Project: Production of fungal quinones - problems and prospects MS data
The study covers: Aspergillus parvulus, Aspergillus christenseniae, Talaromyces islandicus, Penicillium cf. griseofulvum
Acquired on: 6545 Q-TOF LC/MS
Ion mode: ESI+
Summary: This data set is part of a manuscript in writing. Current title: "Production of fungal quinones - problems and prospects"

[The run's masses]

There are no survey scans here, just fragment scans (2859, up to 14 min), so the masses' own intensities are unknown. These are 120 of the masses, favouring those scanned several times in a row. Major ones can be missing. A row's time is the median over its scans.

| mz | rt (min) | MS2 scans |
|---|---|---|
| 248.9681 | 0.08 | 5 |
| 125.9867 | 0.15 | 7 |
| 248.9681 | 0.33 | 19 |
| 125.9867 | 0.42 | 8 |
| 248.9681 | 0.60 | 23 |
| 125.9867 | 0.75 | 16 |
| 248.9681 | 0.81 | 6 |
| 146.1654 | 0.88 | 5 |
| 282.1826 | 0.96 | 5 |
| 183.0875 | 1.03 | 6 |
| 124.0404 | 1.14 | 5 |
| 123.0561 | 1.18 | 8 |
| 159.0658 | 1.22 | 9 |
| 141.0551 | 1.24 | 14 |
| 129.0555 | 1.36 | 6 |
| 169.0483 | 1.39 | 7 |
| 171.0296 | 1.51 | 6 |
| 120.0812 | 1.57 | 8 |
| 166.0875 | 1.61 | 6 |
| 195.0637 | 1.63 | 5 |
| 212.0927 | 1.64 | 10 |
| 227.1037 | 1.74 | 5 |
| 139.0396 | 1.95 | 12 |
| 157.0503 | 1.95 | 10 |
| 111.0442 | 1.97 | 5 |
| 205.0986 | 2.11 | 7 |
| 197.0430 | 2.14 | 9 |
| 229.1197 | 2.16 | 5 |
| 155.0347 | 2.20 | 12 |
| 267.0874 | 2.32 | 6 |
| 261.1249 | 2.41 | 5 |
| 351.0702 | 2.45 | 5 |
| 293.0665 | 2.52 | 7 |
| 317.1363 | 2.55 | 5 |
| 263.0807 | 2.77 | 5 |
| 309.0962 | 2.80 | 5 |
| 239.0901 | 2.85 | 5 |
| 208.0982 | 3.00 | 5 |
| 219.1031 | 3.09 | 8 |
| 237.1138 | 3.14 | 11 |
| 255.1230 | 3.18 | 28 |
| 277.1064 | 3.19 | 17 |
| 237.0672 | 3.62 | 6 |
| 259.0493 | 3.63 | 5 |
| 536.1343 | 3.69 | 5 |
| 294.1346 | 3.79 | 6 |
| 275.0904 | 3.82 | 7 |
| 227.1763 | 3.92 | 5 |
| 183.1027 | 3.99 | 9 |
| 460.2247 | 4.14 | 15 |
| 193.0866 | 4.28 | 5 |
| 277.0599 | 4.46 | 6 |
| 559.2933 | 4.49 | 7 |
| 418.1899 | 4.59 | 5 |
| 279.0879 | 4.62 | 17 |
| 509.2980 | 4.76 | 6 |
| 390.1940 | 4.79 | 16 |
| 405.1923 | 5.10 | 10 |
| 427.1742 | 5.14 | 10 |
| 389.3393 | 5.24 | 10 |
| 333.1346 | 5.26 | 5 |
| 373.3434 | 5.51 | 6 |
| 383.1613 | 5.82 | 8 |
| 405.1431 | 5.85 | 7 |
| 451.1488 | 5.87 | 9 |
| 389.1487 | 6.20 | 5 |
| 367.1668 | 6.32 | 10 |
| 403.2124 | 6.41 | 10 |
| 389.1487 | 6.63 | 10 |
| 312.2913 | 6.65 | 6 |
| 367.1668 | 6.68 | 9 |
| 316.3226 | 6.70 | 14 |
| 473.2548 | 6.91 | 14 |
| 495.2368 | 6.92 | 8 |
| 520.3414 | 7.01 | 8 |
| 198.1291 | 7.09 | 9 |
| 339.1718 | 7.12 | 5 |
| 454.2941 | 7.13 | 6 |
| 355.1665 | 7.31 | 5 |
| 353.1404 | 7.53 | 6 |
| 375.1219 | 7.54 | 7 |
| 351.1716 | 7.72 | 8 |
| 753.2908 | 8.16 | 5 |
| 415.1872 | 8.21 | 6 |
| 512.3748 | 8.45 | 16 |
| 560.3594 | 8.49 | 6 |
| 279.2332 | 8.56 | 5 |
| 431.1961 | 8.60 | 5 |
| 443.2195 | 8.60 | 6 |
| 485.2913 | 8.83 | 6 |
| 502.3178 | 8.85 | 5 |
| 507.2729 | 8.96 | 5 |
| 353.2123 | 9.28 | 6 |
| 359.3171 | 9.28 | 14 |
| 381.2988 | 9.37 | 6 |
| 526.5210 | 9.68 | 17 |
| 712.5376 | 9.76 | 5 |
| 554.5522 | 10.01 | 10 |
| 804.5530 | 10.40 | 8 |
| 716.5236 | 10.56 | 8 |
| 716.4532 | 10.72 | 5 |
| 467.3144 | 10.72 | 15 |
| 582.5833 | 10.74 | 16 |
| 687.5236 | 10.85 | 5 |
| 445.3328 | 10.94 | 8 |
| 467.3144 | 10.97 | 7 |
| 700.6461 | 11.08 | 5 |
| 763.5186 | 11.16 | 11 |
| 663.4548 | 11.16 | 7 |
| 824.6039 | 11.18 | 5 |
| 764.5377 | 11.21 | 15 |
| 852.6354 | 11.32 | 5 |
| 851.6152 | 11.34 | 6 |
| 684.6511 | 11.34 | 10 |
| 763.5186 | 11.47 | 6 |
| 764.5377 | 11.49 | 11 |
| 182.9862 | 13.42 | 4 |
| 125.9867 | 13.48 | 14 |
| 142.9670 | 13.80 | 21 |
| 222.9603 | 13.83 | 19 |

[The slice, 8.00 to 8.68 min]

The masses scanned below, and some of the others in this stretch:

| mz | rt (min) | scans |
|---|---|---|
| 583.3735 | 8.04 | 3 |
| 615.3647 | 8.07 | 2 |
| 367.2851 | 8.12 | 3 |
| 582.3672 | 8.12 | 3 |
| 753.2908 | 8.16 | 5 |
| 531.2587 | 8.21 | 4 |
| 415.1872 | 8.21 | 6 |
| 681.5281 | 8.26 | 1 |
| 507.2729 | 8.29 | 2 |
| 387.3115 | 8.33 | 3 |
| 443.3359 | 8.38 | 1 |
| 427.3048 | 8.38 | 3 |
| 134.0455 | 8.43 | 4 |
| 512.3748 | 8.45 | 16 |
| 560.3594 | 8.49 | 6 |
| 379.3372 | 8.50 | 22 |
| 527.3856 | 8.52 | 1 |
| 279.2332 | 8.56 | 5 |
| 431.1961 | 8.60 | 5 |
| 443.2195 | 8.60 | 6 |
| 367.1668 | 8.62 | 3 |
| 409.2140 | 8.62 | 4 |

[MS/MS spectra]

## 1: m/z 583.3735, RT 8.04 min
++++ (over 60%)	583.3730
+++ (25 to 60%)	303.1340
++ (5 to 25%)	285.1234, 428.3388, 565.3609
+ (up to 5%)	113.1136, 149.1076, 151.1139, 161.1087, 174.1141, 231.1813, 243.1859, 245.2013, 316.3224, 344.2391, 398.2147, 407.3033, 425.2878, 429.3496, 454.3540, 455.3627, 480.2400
Candidate ion formulas, none certain: C27H56N2O9P+, score 0.34; C32H52N2NaO6+, score 0.09. Neutral losses: H2O to 565.3609.

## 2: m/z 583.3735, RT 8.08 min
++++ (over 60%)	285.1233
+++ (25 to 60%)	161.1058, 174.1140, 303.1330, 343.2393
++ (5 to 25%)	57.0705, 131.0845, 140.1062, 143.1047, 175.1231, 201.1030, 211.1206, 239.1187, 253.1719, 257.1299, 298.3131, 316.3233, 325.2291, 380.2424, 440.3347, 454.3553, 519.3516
Neutral losses: CH2O2 + H2O to 519.3516. Low-mass fragments fit 57.0705 C4H9+.

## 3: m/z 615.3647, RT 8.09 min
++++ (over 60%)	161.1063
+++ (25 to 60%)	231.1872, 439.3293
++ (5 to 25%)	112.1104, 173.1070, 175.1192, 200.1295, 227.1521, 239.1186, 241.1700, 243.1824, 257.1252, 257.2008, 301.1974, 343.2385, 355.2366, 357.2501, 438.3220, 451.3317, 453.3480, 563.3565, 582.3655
Neutral losses: C6H8O6 to 439.3293.

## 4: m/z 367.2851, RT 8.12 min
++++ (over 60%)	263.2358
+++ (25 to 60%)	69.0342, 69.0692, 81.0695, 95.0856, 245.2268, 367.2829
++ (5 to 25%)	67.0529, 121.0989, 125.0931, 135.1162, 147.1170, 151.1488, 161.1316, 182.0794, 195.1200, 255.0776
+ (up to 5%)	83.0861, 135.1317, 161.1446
Ion formula probably C22H39O4+.
Ranked candidates for C22H38O4 [M+H]+:
CCCCCC=CCC=CCCCCCCCC(=O)OC(C)C(=O)OC 0.13
something else 0.87
Peak assignments:
m/z 367.2829 C22H39O4+ precursor
m/z 263.2358 C18H31O+ (C4H8O3 lost)
m/z 245.2268 C18H29+ (C4H10O4 lost)
m/z 161.1316 C12H17+
m/z 151.1488 C11H19+
m/z 147.1170 C11H15+
m/z 135.1162 C10H15+
m/z 95.0856 C7H11+
m/z 83.0861 C6H11+
m/z 81.0695 C6H9+
m/z 69.0692 C5H9+
m/z 69.0342 C4H5O+
m/z 67.0529 C5H7+

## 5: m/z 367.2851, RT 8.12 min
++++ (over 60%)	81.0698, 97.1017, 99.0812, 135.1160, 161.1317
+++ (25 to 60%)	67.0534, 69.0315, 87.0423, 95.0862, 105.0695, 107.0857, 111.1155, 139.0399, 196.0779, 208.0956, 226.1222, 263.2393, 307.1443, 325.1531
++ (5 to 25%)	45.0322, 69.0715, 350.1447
Ion formula probably C22H39O4+.
Ranked candidates for C22H38O4 [M+H]+:
Plakortide N, CCC=CC(CC)CC(=CC1(CC)CC(CC)C(CC(=O)O)OO1)CC 0.21
CC=CC(C)C1OC1(C)C(C)C(CC)C(=O)C(CO)C(C)CC(=O)CC 0.07
something else 0.72
Peak assignments:
m/z 161.1317 C12H17+
m/z 135.1160 C10H15+
m/z 111.1155 C8H15+
m/z 107.0857 C8H11+
m/z 105.0695 C8H9+
m/z 99.0812 C6H11O+
m/z 97.1017 C7H13+
m/z 95.0862 C7H11+
m/z 81.0698 C6H9+
m/z 67.0534 C5H7+
m/z 45.0322 C2H5O+

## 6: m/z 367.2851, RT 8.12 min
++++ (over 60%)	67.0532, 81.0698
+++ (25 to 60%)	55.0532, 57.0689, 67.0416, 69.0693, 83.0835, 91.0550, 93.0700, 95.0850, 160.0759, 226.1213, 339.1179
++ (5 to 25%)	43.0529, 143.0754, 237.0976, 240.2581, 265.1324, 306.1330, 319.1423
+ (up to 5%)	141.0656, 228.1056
C22H39O4+; most likely C22H38O4 as [M+H]+. No structure assigned.
Peak assignments:
m/z 95.0850 C7H11+
m/z 93.0700 C7H9+
m/z 91.0550 C7H7+
m/z 81.0698 C6H9+
m/z 69.0693 C5H9+
m/z 67.0532 C5H7+
m/z 57.0689 C4H9+
m/z 55.0532 C4H7+
m/z 43.0529 C3H7+

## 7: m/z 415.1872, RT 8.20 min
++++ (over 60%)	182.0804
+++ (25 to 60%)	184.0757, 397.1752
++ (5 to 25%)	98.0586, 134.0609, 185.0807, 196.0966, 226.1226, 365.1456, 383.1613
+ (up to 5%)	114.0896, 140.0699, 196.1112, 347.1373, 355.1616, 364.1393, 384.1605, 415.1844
Candidate ion formulas, none certain: C22H27N2O6+, score 0.83. Top candidate: [M+H]+ of C22H26N2O6. Under C22H27N2O6+: fragments: 397.1752 C22H25N2O5+, 383.1613 C21H23N2O5+, 365.1456 C21H21N2O4+, 347.1373 C21H19N2O3+, 226.1226 C15H16NO+, 196.0966 C10H14NO3+, 184.0757 C12H10NO+, 182.0804 C9H12NO3+, 140.0699 C7H10NO2+, 98.0586 C5H8NO+. Neutral losses: H2O to 397.1752.

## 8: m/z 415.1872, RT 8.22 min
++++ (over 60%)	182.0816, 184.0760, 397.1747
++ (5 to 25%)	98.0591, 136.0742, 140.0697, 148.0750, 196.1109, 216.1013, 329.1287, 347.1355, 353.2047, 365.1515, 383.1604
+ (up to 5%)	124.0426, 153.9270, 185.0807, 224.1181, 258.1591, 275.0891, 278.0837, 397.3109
Candidate ion formulas, none certain: C17H32N2NaO6S+, score 0.13. Neutral losses: H2O to 397.1747.

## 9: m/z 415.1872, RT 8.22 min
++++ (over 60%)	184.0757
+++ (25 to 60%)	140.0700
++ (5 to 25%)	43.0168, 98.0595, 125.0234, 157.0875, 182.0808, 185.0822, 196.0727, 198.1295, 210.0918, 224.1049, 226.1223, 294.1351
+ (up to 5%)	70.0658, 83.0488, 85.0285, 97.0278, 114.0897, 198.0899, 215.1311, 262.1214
Candidate ion formulas, none certain: C22H27N2O6+, score 0.37. Low-mass fragments fit 43.0168 C2H3O+.

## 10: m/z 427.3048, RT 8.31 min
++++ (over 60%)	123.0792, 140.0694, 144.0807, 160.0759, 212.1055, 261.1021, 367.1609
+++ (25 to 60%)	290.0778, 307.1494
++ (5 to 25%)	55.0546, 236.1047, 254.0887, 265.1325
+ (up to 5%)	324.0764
Low-mass fragments fit 144.0807 C10H10N+, 55.0546 C4H7+.

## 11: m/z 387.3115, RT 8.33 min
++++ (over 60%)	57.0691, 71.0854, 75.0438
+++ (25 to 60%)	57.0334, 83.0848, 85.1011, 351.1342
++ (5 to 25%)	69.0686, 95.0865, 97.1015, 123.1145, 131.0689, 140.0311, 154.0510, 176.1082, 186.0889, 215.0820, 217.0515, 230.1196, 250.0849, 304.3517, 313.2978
C22H43O5+; most likely C22H42O5 as [M+H]+. No structure assigned.
Peak assignments:
m/z 131.0689 C6H11O3+
m/z 97.1015 C7H13+
m/z 85.1011 C6H13+
m/z 83.0848 C6H11+
m/z 75.0438 C3H7O2+
m/z 71.0854 C5H11+
m/z 69.0686 C5H9+
m/z 57.0691 C4H9+
m/z 57.0334 C3H5O+

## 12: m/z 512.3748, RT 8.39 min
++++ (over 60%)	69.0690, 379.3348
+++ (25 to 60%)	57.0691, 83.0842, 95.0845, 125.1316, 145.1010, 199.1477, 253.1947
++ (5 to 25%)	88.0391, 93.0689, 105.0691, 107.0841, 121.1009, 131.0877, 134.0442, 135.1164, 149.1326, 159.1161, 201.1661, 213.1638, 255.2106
Ion formula probably C32H50NO4+.
Ranked candidates for C32H49NO4 [M+H]+:
1-(ergostan-3beta-yl)-aspartate, CC(C)C(C)C=CC(C)C1CCC2C3=CC=C4CC(OC(=O)C(N)CC(=O)O)CCC4(C)C3CCC21C 0.41
something else 0.59
Peak assignments:
m/z 379.3348 C28H43+ (C4H7NO4 lost)
m/z 255.2106 C19H27+
m/z 253.1947 C19H25+
m/z 213.1638 C16H21+
m/z 199.1477 C15H19+
m/z 159.1161 C12H15+
m/z 149.1326 C11H17+
m/z 145.1010 C11H13+
m/z 135.1164 C10H15+
m/z 134.0442 C4H8NO4+
m/z 125.1316 C9H17+
m/z 121.1009 C9H13+
m/z 107.0841 C8H11+
m/z 105.0691 C8H9+
m/z 95.0845 C7H11+
m/z 93.0689 C7H9+
m/z 88.0391 C3H6NO2+
m/z 83.0842 C6H11+
m/z 69.0690 C5H9+
m/z 57.0691 C4H9+

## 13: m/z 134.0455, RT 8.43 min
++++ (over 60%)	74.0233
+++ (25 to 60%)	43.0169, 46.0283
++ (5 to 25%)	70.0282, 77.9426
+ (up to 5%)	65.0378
Composition C4H8NO4+; not identified further. Class: Carboxylic acids and derivatives.
Peak assignments:
m/z 74.0233 C2H4NO2+ (C2H4O2 lost)
m/z 70.0282 C3H4NO+ (CH2O2 + H2O lost)
m/z 46.0283 CH4NO+ (C3H4O3 lost)
m/z 43.0169 C2H3O+ (C2H5NO3 lost)

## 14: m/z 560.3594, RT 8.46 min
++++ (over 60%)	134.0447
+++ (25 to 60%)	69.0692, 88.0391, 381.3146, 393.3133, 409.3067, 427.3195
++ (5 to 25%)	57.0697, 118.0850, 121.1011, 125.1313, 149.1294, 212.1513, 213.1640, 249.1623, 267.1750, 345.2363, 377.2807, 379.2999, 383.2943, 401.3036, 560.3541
C32H50NO7+; most likely C32H49NO7 as [M+H]+. No structure assigned. A better scan would help confirm this.
Peak assignments:
m/z 560.3541 C32H50NO7+ precursor
m/z 427.3195 C28H43O3+ (C4H7NO4 lost)
m/z 409.3067 C28H41O2+ (C4H9NO5 lost)
m/z 401.3036 C26H41O3+ (C6H9NO4 lost)
m/z 393.3133 C28H41O+ (C4H9NO6 lost)
m/z 383.2943 C26H39O2+ (C6H11NO5 lost)
m/z 381.3146 C27H41O+ (C5H9NO6 lost)
m/z 379.2999 C27H39O+ (C5H11NO6 lost)
m/z 377.2807 C27H37O+ (C5H13NO6 lost)
m/z 267.1750 C19H23O+
m/z 249.1623 C19H21+
m/z 213.1640 C16H21+
m/z 134.0447 C4H8NO4+
m/z 125.1313 C9H17+
m/z 121.1011 C9H13+
m/z 118.0850 C5H12NO2+
m/z 88.0391 C3H6NO2+
m/z 69.0692 C5H9+
m/z 57.0697 C4H9+

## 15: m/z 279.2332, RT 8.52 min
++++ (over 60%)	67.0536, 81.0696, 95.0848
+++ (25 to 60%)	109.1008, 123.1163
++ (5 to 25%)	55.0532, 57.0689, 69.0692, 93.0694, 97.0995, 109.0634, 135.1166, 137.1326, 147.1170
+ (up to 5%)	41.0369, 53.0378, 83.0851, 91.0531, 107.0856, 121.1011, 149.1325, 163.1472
Composition C18H31O2+; not identified further. Class: Fatty Acyls.
Peak assignments:
m/z 163.1472 C12H19+ (C6H12O2 lost)
m/z 149.1325 C11H17+ (C7H14O2 lost)
m/z 147.1170 C11H15+ (C7H16O2 lost)
m/z 137.1326 C10H17+ (C8H14O2 lost)
m/z 135.1166 C10H15+ (C8H16O2 lost)
m/z 123.1163 C9H15+ (C9H16O2 lost)
m/z 109.1008 C8H13+ (C10H18O2 lost)
m/z 109.0634 C7H9O+ (C11H22O lost)
m/z 95.0848 C7H11+ (C11H20O2 lost)
m/z 93.0694 C7H9+ (C11H22O2 lost)
m/z 81.0696 C6H9+ (C12H22O2 lost)
m/z 69.0692 C5H9+
m/z 67.0536 C5H7+
m/z 57.0689 C4H9+
m/z 55.0532 C4H7+

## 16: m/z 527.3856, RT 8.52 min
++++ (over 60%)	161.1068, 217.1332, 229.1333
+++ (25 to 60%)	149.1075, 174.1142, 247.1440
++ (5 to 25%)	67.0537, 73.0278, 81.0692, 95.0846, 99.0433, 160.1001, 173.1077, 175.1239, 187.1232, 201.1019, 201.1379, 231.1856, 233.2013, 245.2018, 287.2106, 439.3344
Candidate ion formulas, none certain: C32H51N2O4+, score 0.76; C25H56N2O7P+, score 0.24. Under C32H51N2O4+: peaks explained: 287.2106 C18H27N2O+, 247.1440 C14H19N2O2+, 245.2018 C16H25N2+, 233.2013 C15H25N2+, 231.1856 C15H23N2+, 229.1333 C14H17N2O+, 217.1332 C13H17N2O+, 201.1379 C13H17N2+, 201.1019 C12H13N2O+, 187.1232 C12H15N2+, 173.1077 C11H13N2+, 161.1068 C10H13N2+, 149.1075 C9H13N2+, 99.0433 C5H7O2+, 95.0846 C7H11+, 81.0692 C6H9+, 73.0278 C3H5O2+, 67.0537 C5H7+.

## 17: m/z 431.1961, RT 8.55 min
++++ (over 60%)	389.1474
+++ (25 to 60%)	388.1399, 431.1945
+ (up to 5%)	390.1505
C24H28N2NaO4+; most likely C24H28N2O4 as [M+Na]+. No structure assigned. This ion alone may not settle the call.
Peak assignments:
m/z 431.1945 C24H28N2NaO4+ precursor
m/z 389.1474 C21H22N2NaO4+ (C3H6 lost)
m/z 388.1399 C21H21N2NaO4+•

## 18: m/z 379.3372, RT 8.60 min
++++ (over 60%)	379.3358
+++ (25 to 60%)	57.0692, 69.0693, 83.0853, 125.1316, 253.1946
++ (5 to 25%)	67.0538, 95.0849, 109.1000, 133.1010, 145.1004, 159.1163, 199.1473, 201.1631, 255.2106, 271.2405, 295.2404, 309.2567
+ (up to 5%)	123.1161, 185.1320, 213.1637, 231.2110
Composition C28H43+; not identified further. Class: Steroids and steroid derivatives.
Ranked candidates:
Ergosterol, CC(C)C(C)C=CC(C)C1CCC2C3=CC=C4CC(O)CCC4(C)C3CCC21C as [M+H-H2O]+ 0.26
CC(C)C(C)C=CC(C)C1CCC2C3C(O)C=C4CC(O)CCC4(C)C3CCC12C as [M+H-2H2O]+ 0.08
CC1=C(C=CC2=CCCC3(C)C2CCC3C(C)C=CC(C)C(C)C)CC(O)CC1 as [M+H-H2O]+ 0.04
ergosta-7,22-diene-3beta,6beta-diol, CC(C)C(C)C=CC(C)C1CCC2C3=CC(O)C4CC(O)CCC4(C)C3CCC21C as [M+H-2H2O]+ 0.03
something else 0.59
Peak assignments:
m/z 379.3358 C28H43+ precursor
m/z 309.2567 C23H33+ (C5H10 lost)
m/z 295.2404 C22H31+ (C6H12 lost)
m/z 271.2405 C20H31+ (C8H12 lost)
m/z 255.2106 C19H27+ (C9H16 lost)
m/z 253.1946 C19H25+ (C9H18 lost)
m/z 231.2110 C17H27+ (C11H16 lost)
m/z 213.1637 C16H21+ (C12H22 lost)
m/z 201.1631 C15H21+ (C13H22 lost)
m/z 199.1473 C15H19+ (C13H24 lost)
m/z 185.1320 C14H17+ (C14H26 lost)
m/z 159.1163 C12H15+
m/z 145.1004 C11H13+
m/z 133.1010 C10H13+
m/z 125.1316 C9H17+
m/z 123.1161 C9H15+
m/z 109.1000 C8H13+
m/z 95.0849 C7H11+
m/z 83.0853 C6H11+
m/z 69.0693 C5H9+
m/z 67.0538 C5H7+
m/z 57.0692 C4H9+

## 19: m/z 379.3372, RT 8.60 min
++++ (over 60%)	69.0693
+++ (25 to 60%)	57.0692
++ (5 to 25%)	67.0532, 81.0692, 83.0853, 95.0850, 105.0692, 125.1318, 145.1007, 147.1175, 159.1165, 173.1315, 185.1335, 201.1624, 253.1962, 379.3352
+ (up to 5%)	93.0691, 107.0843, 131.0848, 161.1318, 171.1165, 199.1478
Composition C28H43+; not identified further. Class: Steroids and steroid derivatives.
Ranked candidates:
Ergosterol, CC(C)C(C)C=CC(C)C1CCC2C3=CC=C4CC(O)CCC4(C)C3CCC21C as [M+H-H2O]+ 0.26
CC(C)C(C)C=CC(C)C1CCC2C3C(O)C=C4CC(O)CCC4(C)C3CCC12C as [M+H-2H2O]+ 0.08
CC1=C(C=CC2=CCCC3(C)C2CCC3C(C)C=CC(C)C(C)C)CC(O)CC1 as [M+H-H2O]+ 0.04
ergosta-7,22-diene-3beta,6beta-diol, CC(C)C(C)C=CC(C)C1CCC2C3=CC(O)C4CC(O)CCC4(C)C3CCC21C as [M+H-2H2O]+ 0.03
something else 0.59
Peak assignments:
m/z 379.3352 C28H43+ precursor
m/z 253.1962 C19H25+ (C9H18 lost)
m/z 201.1624 C15H21+ (C13H22 lost)
m/z 199.1478 C15H19+ (C13H24 lost)
m/z 173.1315 C13H17+
m/z 171.1165 C13H15+
m/z 161.1318 C12H17+
m/z 159.1165 C12H15+
m/z 147.1175 C11H15+
m/z 145.1007 C11H13+
m/z 131.0848 C10H11+
m/z 125.1318 C9H17+
m/z 107.0843 C8H11+
m/z 105.0692 C8H9+
m/z 95.0850 C7H11+
m/z 93.0691 C7H9+
m/z 83.0853 C6H11+
m/z 81.0692 C6H9+
m/z 69.0693 C5H9+
m/z 67.0532 C5H7+
m/z 57.0692 C4H9+

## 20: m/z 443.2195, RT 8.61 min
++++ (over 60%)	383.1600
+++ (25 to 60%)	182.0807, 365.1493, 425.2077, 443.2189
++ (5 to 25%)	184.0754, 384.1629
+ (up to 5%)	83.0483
Composition C24H31N2O6+; not identified further.
Peak assignments:
m/z 443.2189 C24H31N2O6+ precursor
m/z 425.2077 C24H29N2O5+ (H2O lost)
m/z 383.1600 C21H23N2O5+ (C3H8O lost)
m/z 365.1493 C21H21N2O4+
m/z 184.0754 C12H10NO+
m/z 182.0807 C9H12NO3+

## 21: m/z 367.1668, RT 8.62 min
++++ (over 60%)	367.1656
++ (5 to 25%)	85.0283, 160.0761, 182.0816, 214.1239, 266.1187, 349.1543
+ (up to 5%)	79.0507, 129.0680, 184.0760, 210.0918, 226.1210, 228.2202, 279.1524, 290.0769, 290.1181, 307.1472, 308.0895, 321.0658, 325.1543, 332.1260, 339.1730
C21H23N2O4+; most likely C21H22N2O4 as [M+H]+. No structure assigned. Class: Isoindoles and derivatives.
Ranked candidates for C21H22N2O4 [M+H]+:
Speradine a, CC(=O)C1=C(O)C2C3C4C(=O)N(C)c5cccc(c54)CC3C(C)(C)N2C1=O 0.19
something else 0.81
Peak assignments:
m/z 367.1656 C21H23N2O4+ precursor
m/z 349.1543 C21H21N2O3+ (H2O lost)
m/z 332.1260 C21H18NO3+ (H2O + NH3 lost)
m/z 325.1543 C19H21N2O3+ (C2H2O lost)
m/z 308.0895 C18H14NO4+ (C3H9N lost)
m/z 290.1181 C19H16NO2+ (C2H7NO2 lost)
m/z 266.1187 C17H16NO2+ (C4H7NO2 lost)
m/z 226.1210 C15H16NO+ (C6H7NO3 lost)
m/z 210.0918 C14H12NO+ (C7H11NO3 lost)
m/z 184.0760 C12H10NO+ (C9H13NO3 lost)
m/z 182.0816 C9H12NO3+ (C12H11NO lost)
m/z 160.0761 C10H10NO+
m/z 85.0283 C4H5O2+

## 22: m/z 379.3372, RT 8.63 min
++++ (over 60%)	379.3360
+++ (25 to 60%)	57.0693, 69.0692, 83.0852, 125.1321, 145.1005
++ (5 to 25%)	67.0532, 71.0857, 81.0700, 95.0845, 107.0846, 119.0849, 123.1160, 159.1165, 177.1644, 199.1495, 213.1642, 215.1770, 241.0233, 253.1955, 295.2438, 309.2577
Composition C28H43+; not identified further. Class: Steroids and steroid derivatives.
Ranked candidates:
Ergosterol, CC(C)C(C)C=CC(C)C1CCC2C3=CC=C4CC(O)CCC4(C)C3CCC21C as [M+H-H2O]+ 0.26
CC(C)C(C)C=CC(C)C1CCC2C3C(O)C=C4CC(O)CCC4(C)C3CCC12C as [M+H-2H2O]+ 0.08
CC1=C(C=CC2=CCCC3(C)C2CCC3C(C)C=CC(C)C(C)C)CC(O)CC1 as [M+H-H2O]+ 0.04
ergosta-7,22-diene-3beta,6beta-diol, CC(C)C(C)C=CC(C)C1CCC2C3=CC(O)C4CC(O)CCC4(C)C3CCC21C as [M+H-2H2O]+ 0.03
something else 0.59
Peak assignments:
m/z 379.3360 C28H43+ precursor
m/z 309.2577 C23H33+ (C5H10 lost)
m/z 253.1955 C19H25+ (C9H18 lost)
m/z 215.1770 C16H23+ (C12H20 lost)
m/z 213.1642 C16H21+ (C12H22 lost)
m/z 177.1644 C13H21+
m/z 159.1165 C12H15+
m/z 145.1005 C11H13+
m/z 125.1321 C9H17+
m/z 123.1160 C9H15+
m/z 119.0849 C9H11+
m/z 107.0846 C8H11+
m/z 95.0845 C7H11+
m/z 83.0852 C6H11+
m/z 81.0700 C6H9+
m/z 71.0857 C5H11+
m/z 69.0692 C5H9+
m/z 67.0532 C5H7+
m/z 57.0693 C4H9+

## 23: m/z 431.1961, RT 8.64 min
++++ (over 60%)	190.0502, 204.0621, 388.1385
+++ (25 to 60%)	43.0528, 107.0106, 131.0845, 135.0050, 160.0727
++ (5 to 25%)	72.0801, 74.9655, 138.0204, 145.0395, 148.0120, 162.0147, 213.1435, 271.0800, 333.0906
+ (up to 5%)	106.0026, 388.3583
Composition C24H28N2NaO4+; not identified further. This ion alone may not settle the call.
Peak assignments:
m/z 388.1385 C21H21N2NaO4+•
m/z 204.0621 C9H11NNaO3+
m/z 190.0502 C10H8NO3+
m/z 162.0147 C6H5NNaO3+
m/z 160.0727 C8H11NNaO+
m/z 148.0120 C6H5NaO3+•
m/z 145.0395 C8H5N2O+
m/z 135.0050 C5H4NaO3+
m/z 131.0845 C10H11+
m/z 107.0106 C4H4NaO2+
m/z 72.0801 C4H10N+
m/z 43.0528 C3H7+

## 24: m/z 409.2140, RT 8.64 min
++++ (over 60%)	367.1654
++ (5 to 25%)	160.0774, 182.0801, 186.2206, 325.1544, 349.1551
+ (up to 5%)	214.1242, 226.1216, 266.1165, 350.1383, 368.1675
Comes out with scan 17, and the two masses fit one molecule, C24H28N2O4, as [M+Na]+ there and [M+H]+ here. So this ion is probably C24H29N2O4+.
Peak assignments:
m/z 367.1654 C21H23N2O4+ (C3H6 lost)
m/z 349.1551 C21H21N2O3+ (C3H8O lost)
m/z 325.1544 C19H21N2O3+ (C5H8O lost)
m/z 182.0801 C9H12NO3+

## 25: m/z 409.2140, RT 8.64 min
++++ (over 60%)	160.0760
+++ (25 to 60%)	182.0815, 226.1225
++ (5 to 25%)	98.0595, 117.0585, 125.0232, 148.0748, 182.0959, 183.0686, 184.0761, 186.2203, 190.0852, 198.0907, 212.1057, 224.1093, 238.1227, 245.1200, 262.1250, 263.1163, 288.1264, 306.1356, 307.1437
Elutes with scan 17, and together they fit one molecule, C24H28N2O4, as [M+Na]+ there and [M+H]+ here. That would make the ion C24H29N2O4+.
Peak assignments:
m/z 307.1437 C19H19N2O2+ (C5H10O2 lost)
m/z 263.1163 C17H15N2O+ (C7H14O3 lost)
m/z 238.1227 C16H16NO+ (C8H13NO3 lost)
m/z 226.1225 C15H16NO+ (C9H13NO3 lost)
m/z 212.1057 C14H14NO+ (C10H15NO3 lost)
m/z 198.0907 C13H12NO+
m/z 190.0852 C11H12NO2+
m/z 184.0761 C12H10NO+
m/z 182.0959 C13H12N+
m/z 182.0815 C9H12NO3+
m/z 160.0760 C10H10NO+
m/z 148.0748 C9H10NO+
m/z 125.0232 C6H5O3+
m/z 98.0595 C5H8NO+

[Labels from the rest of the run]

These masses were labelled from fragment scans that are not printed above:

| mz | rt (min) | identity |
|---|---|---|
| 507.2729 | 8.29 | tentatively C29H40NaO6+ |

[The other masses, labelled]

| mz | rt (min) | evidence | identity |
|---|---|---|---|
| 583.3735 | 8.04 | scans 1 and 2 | unlabelled |
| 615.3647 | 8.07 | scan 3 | unlabelled |
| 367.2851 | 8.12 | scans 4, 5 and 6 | probably C22H38O4 [M+H]+ |
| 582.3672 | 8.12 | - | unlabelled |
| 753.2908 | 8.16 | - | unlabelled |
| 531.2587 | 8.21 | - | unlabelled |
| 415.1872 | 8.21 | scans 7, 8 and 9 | unlabelled |
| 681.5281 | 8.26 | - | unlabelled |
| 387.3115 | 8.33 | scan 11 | probably C22H42O5 [M+H]+ |
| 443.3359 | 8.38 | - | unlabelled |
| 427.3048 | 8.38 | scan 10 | unlabelled |
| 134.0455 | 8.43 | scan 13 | C4H8NO4+ |
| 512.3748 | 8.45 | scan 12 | tentatively C32H50NO4+ |
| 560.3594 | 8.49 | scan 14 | probably C32H49NO7 [M+H]+ |
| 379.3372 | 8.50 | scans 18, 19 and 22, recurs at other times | C28H43+ (perhaps background, or a peak's tail) |
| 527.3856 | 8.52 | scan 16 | unlabelled |
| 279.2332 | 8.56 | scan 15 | C18H31O2+ |
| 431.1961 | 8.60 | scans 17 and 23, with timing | probably [M+Na]+ of the molecule that gives 409.2140 (C24H28N2O4) |
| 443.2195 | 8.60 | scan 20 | C24H31N2O6+ |
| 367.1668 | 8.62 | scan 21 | probably C21H22N2O4 [M+H]+ |
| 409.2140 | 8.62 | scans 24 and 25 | probably C24H28N2O4 [M+H]+ |

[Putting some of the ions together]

- At 8.62 min, 2 masses probably come from one molecule, C24H28N2O4: 409.2140 [M+H]+ and 431.1961 [M+Na]+.